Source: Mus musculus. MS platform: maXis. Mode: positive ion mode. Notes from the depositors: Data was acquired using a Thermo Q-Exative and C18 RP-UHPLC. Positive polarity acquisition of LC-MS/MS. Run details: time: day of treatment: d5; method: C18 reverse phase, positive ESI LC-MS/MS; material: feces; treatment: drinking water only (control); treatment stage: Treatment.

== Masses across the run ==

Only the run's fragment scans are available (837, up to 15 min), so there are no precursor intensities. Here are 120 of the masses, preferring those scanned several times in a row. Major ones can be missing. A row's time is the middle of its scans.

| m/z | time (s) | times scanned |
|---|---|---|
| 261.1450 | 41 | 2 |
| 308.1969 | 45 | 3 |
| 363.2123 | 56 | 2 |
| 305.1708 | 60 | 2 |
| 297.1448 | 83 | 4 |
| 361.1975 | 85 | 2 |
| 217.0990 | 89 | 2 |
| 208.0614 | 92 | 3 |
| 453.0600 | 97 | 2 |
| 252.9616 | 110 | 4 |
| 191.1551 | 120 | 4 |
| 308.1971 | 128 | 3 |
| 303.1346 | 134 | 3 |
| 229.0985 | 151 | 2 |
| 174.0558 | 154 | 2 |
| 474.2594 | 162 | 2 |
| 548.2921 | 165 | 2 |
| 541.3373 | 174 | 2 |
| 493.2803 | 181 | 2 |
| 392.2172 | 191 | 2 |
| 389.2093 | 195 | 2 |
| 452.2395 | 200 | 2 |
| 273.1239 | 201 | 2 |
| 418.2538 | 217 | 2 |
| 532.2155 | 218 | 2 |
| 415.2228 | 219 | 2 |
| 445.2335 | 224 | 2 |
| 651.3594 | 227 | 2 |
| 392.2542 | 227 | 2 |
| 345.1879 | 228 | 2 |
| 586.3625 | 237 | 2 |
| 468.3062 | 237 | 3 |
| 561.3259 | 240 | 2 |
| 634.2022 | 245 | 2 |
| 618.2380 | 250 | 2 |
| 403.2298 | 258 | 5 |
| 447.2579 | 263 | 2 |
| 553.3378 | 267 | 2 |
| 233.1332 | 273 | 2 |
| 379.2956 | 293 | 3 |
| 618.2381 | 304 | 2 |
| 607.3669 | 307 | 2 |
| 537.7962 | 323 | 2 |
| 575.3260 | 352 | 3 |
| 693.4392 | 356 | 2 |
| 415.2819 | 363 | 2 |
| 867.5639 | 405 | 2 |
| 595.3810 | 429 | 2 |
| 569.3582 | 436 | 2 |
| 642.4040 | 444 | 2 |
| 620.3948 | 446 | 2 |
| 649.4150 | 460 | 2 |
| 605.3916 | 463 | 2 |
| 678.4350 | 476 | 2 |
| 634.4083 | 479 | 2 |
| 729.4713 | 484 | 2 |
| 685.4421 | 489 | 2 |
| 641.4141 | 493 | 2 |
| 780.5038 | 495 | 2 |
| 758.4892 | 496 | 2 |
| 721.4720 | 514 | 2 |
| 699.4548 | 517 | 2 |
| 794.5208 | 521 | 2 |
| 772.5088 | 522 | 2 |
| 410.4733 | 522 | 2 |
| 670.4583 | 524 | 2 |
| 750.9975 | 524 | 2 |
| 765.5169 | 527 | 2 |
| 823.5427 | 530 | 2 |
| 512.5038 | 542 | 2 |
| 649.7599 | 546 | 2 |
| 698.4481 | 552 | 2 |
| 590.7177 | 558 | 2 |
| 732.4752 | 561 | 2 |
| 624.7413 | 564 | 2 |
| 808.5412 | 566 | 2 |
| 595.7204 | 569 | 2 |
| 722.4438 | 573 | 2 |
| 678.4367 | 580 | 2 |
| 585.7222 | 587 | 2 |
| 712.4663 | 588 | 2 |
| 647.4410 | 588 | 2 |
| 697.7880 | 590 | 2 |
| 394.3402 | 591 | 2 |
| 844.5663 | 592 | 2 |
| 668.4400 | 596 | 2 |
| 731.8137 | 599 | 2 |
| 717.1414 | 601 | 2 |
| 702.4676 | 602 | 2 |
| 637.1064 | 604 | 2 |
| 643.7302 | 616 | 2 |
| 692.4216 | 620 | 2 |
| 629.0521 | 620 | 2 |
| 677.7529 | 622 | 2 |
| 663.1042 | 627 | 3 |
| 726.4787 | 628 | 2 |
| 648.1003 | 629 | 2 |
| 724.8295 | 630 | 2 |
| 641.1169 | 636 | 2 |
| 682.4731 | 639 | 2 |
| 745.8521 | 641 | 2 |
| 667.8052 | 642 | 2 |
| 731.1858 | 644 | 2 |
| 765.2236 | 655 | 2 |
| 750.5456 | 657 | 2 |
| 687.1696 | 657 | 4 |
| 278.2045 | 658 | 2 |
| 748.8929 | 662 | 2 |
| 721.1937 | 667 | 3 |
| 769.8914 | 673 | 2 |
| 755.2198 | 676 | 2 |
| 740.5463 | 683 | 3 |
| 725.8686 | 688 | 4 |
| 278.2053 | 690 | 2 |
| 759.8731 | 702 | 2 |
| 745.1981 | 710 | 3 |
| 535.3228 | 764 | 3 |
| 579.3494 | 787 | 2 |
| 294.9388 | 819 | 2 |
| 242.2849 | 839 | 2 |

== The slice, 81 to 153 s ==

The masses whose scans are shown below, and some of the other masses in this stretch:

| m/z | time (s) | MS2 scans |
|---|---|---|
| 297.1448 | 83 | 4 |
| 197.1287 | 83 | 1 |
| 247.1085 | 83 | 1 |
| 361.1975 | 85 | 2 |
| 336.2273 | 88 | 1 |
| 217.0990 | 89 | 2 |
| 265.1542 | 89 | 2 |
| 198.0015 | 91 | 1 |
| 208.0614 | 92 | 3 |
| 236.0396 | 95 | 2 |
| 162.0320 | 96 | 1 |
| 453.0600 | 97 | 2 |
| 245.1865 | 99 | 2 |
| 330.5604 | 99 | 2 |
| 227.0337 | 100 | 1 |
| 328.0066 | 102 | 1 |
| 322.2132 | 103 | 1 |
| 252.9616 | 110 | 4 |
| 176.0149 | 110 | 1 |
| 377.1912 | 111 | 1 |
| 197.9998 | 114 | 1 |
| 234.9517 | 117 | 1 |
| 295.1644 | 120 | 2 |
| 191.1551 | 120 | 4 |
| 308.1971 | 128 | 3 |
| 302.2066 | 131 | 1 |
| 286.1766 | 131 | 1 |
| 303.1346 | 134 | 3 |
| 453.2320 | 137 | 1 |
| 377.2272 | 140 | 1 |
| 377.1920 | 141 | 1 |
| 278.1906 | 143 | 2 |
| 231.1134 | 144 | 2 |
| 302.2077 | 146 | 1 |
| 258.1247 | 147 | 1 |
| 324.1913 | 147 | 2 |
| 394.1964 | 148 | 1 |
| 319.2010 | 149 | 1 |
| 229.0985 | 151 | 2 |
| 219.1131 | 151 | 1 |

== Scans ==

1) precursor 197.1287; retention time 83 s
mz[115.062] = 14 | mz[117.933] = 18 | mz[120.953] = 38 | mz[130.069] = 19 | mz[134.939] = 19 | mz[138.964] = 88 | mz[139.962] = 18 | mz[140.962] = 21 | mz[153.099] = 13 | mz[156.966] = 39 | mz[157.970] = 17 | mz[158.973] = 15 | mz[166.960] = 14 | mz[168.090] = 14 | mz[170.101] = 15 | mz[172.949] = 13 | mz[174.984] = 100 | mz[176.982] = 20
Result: Best ion formula, uncertain: C10H17N2O2+. Some main peaks are unassigned, so the spectrum may be mixed.

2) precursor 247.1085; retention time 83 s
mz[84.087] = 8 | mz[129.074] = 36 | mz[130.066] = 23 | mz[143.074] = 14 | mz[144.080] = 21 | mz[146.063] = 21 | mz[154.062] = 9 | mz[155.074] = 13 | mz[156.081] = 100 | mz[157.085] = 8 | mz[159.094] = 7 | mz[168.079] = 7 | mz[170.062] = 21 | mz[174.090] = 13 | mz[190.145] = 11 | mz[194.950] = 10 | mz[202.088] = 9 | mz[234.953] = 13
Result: Likely formula C13H14N2O3 ([M+H]+, ion C13H15N2O3+). Confidence 0.79.

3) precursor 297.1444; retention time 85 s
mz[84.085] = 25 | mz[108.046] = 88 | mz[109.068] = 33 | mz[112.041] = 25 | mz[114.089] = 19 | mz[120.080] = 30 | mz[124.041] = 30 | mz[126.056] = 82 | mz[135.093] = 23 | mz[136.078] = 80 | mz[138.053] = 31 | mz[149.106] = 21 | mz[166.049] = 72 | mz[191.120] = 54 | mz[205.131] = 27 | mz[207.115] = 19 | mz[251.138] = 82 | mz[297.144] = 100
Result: Neutral losses: CH2O2 to 251.138. Low-mass fragments fit 120.080 C8H10N+.

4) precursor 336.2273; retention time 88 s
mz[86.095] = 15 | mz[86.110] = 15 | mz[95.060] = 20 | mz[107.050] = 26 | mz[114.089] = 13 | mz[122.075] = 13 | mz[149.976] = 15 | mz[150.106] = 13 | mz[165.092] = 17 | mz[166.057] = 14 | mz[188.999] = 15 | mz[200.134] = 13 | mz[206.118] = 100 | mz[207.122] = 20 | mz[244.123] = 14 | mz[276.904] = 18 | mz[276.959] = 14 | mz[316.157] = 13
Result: Best ion formula, uncertain: C18H30N3O3+. This scan alone may not settle the call. Some main peaks are unassigned, so the spectrum may be mixed.

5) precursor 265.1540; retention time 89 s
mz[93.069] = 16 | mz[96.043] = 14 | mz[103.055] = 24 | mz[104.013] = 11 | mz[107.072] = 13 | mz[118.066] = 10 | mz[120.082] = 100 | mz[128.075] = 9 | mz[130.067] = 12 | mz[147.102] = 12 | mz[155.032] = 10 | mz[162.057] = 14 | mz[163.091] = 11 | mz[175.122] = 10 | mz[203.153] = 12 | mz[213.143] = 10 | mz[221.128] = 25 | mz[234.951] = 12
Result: Best ion formula, uncertain: C14H21N2O3+. Confidence 0.57.

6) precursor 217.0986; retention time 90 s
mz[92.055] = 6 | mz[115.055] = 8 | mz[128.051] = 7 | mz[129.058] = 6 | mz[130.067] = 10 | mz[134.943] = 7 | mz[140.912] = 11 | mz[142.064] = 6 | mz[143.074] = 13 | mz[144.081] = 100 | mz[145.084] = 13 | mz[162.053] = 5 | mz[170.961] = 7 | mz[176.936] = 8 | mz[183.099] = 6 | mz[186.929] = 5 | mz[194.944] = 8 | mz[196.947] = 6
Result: Likely formula C12H12N2O2 ([M+H]+, ion C12H13N2O2+). This scan alone may not settle the call. Confidence 0.74.

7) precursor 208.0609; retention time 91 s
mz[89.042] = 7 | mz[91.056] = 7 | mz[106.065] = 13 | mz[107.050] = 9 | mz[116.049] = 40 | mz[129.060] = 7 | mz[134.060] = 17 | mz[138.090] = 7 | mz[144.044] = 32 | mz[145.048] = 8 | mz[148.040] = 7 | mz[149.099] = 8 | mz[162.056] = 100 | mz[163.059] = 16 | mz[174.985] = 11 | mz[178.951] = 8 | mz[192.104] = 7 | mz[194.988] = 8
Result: Fragments: 162.056 C9H8NO2+, 116.049 C8H6N+. Composition C10H10NO4+; not identified further. Confidence 0.98.
Ranked candidates for C10H9NO4 [M+H]+:
JS-1, O=C(O)C1Cc2cc(O)c(O)cc2C=N1 0.14
2-methyl-5,6-dioxo-1,3-dihydroindole-2-carboxylic acid, CC1(C(=O)O)CC2=CC(=O)C(=O)C=C2N1 0.04
none of these 0.82

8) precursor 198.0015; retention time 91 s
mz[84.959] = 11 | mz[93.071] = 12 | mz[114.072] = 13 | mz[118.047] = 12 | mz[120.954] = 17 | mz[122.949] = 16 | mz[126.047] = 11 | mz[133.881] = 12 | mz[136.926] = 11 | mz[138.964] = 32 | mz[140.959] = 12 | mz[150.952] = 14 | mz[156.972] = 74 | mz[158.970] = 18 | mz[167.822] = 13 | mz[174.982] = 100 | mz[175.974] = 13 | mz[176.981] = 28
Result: Reads as inorganic or metal-containing ion. Confidence 0.65.

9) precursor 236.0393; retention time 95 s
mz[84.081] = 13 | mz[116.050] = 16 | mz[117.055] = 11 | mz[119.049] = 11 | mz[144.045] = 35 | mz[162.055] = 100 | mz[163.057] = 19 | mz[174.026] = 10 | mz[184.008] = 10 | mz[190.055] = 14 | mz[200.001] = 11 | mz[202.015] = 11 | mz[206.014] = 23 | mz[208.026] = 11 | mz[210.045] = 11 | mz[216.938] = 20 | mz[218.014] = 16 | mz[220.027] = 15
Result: Low-mass fragments fit 116.050 C8H6N+.

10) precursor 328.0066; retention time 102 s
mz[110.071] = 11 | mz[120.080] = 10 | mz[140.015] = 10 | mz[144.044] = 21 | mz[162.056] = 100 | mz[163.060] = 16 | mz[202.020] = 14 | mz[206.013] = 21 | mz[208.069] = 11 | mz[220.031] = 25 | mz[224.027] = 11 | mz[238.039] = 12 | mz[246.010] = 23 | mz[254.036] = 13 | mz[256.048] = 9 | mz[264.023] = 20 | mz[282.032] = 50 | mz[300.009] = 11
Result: Low-mass fragments fit 110.071 C5H8N3+.

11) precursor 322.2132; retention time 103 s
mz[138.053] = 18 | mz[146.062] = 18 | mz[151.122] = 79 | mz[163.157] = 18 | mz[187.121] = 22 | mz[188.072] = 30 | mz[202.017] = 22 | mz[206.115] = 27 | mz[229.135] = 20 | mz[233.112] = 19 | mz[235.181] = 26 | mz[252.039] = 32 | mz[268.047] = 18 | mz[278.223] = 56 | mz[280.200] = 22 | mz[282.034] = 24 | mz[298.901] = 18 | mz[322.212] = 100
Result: Neutral losses: CO2 to 278.223. Best ion formula, uncertain: C17H28N3O3+. This scan alone may not settle the call. Some main peaks are unassigned, so the spectrum may be mixed.

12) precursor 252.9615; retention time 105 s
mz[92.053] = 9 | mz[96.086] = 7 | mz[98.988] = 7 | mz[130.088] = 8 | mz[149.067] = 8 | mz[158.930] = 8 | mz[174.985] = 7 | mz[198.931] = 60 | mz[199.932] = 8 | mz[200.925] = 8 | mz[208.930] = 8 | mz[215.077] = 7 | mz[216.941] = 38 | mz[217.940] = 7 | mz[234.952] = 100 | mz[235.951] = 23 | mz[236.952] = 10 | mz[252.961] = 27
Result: Reads as inorganic or metal-containing ion. This scan alone may not settle the call. Confidence 0.78.

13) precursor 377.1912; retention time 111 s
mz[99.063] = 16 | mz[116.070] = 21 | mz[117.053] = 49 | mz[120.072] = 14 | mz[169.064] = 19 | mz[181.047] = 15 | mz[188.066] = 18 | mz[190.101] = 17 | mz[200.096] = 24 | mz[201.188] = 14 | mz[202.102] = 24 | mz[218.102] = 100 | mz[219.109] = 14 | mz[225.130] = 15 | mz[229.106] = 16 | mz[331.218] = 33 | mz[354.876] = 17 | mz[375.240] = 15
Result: Low-mass fragments fit 116.070 C5H10NO2+.

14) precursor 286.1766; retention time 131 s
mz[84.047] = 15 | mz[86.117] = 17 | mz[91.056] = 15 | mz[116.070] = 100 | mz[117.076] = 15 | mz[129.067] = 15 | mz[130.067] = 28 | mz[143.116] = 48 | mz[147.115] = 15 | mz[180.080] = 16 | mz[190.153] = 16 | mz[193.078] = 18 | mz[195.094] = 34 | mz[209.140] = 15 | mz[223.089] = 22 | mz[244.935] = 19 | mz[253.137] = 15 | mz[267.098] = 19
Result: Best ion formula, uncertain: C13H24N3O4+. This scan alone may not settle the call. Some main peaks are unassigned, so the spectrum may be mixed.

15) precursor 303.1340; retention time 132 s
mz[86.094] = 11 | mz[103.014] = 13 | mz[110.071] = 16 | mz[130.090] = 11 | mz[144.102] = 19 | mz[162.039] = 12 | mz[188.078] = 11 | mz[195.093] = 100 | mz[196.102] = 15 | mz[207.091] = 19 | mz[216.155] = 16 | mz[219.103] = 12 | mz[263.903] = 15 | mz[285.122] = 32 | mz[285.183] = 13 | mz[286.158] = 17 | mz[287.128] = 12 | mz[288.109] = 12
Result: Peaks explained: 219.103 C13H15O3+, 195.093 C13H11N2+, 144.102 C7H14NO2+, 103.014 C2H3N2O3+. Best ion formula, uncertain: C16H19N2O4+. Some main peaks are unassigned, so the spectrum may be mixed.

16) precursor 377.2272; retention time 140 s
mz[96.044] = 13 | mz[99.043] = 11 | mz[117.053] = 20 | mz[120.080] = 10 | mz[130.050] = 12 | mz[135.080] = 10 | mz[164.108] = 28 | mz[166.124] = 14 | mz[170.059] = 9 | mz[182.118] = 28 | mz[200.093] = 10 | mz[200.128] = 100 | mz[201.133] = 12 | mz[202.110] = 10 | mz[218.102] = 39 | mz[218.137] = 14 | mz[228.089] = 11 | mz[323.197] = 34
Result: Neutral losses: 3 H2O to 323.197. Likely formula C17H32N2O7 ([M+H]+, ion C17H33N2O7+). This scan alone may not settle the call. Confidence 0.72.

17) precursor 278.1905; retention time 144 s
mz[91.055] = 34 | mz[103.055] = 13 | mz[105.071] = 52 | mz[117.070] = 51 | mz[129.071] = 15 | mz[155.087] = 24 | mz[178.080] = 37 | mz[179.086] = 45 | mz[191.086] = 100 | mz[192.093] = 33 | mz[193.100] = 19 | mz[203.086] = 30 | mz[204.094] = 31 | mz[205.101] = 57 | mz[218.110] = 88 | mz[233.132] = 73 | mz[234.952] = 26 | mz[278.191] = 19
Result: Composition C20H24N+; not identified further. Confidence 1.00. Likely class: Dibenzocycloheptenes.

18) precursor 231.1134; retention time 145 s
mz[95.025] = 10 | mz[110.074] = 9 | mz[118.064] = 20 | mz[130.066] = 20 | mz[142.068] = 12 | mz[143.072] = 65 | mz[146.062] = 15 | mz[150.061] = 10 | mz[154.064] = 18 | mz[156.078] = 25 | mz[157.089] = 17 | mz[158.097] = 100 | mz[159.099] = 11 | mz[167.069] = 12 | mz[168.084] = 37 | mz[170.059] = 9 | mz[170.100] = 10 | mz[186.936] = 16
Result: Composition C13H15N2O2+; not identified further.

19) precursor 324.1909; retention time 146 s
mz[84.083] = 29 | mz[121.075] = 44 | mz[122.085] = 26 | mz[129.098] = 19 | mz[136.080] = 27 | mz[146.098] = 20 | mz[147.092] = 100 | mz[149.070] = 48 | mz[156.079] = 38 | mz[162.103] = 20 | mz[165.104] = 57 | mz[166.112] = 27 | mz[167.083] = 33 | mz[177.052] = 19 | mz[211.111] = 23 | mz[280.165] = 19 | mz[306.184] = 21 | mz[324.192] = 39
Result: Best ion formula, uncertain: C16H26N3O4+. This scan alone may not settle the call.

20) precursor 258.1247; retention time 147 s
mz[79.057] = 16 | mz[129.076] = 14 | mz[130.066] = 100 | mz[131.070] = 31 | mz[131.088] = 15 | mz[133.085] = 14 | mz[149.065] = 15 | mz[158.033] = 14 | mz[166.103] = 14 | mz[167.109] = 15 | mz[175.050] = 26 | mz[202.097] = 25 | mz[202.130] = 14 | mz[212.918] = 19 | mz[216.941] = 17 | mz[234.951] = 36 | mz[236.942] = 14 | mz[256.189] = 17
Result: Low-mass fragments fit 130.066 C9H8N+.

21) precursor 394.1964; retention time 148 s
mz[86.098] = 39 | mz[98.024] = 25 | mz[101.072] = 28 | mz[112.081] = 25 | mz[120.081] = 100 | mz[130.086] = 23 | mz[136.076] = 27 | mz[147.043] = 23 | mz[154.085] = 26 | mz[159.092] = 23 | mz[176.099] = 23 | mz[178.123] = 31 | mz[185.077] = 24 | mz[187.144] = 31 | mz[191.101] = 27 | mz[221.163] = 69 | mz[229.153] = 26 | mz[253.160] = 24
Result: Low-mass fragments fit 159.092 C10H11N2+, 120.081 C8H10N+, 101.072 C4H9N2O+, 98.024 C4H4NO2+.

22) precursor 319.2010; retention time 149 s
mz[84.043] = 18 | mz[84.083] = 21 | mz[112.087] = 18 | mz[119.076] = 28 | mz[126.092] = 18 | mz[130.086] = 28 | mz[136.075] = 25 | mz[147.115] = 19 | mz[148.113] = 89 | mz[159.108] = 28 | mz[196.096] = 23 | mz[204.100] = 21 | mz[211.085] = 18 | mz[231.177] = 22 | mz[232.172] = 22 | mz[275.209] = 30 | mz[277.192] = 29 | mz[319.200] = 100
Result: Low-mass fragments fit 148.113 C10H14N+, 126.092 C7H12NO+.

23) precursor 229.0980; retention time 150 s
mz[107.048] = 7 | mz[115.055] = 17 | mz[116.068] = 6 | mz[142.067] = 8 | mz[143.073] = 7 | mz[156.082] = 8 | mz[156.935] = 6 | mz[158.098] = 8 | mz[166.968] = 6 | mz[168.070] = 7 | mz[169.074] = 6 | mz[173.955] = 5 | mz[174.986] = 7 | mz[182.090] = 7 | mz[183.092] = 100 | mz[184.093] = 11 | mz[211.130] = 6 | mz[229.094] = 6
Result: Neutral losses: CH2O2 to 183.092. Best ion formula, uncertain: C13H13N2O2+. Confidence 0.59.

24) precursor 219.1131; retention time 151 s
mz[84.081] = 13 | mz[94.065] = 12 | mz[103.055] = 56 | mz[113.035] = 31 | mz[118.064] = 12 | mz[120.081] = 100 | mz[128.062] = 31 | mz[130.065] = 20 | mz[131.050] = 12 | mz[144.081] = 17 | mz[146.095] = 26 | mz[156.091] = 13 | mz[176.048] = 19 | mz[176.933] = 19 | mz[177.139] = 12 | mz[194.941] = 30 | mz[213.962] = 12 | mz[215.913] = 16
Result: Neutral losses: C2H5NO2 to 144.081. Likely formula C12H14N2O2 ([M+H]+, ion C12H15N2O2+). Confidence 0.81.

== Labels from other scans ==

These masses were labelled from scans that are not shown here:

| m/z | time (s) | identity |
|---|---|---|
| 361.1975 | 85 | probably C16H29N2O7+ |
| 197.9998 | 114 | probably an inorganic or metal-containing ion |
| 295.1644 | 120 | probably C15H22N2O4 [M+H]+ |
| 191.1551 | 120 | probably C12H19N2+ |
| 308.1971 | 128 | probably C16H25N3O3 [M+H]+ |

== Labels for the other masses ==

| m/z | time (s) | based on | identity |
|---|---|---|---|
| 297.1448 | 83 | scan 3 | unknown |
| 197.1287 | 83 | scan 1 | tentatively C10H17N2O2+ (the spectrum may be mixed) |
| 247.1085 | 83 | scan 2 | probably C13H14N2O3 [M+H]+ |
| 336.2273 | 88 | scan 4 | tentatively C18H30N3O3+ (the spectrum may be mixed) |
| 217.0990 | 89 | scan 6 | probably C12H12N2O2 [M+H]+ |
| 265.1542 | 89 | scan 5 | tentatively C14H21N2O3+ |
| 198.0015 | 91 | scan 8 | probably an inorganic or metal-containing ion |
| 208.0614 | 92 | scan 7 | C10H10NO4+ |
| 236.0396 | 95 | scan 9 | unknown |
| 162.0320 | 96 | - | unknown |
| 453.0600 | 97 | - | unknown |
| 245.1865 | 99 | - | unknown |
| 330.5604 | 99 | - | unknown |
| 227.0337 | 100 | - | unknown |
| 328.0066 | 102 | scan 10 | unknown |
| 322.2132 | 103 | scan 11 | tentatively C17H28N3O3+ (the spectrum may be mixed) |
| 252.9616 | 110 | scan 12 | probably an inorganic or metal-containing ion |
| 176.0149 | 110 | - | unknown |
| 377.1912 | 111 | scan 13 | unknown |
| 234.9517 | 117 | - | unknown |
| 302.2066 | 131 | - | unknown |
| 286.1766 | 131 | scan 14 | tentatively C13H24N3O4+ (the spectrum may be mixed) |
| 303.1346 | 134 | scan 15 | tentatively C16H19N2O4+ (the spectrum may be mixed) |
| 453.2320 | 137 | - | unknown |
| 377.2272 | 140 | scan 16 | probably C17H32N2O7 [M+H]+ |
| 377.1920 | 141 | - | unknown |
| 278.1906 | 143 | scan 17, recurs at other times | C20H24N+ (perhaps background, or a peak's tail) |
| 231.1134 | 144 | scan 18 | probably C13H15N2O2+ |
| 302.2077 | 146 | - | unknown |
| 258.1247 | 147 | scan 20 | unknown |
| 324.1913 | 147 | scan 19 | tentatively C16H26N3O4+ |
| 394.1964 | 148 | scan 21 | unknown |
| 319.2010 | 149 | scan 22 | unknown |
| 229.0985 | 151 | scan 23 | tentatively C13H13N2O2+ |
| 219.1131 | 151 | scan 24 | probably C12H14N2O2 [M+H]+ |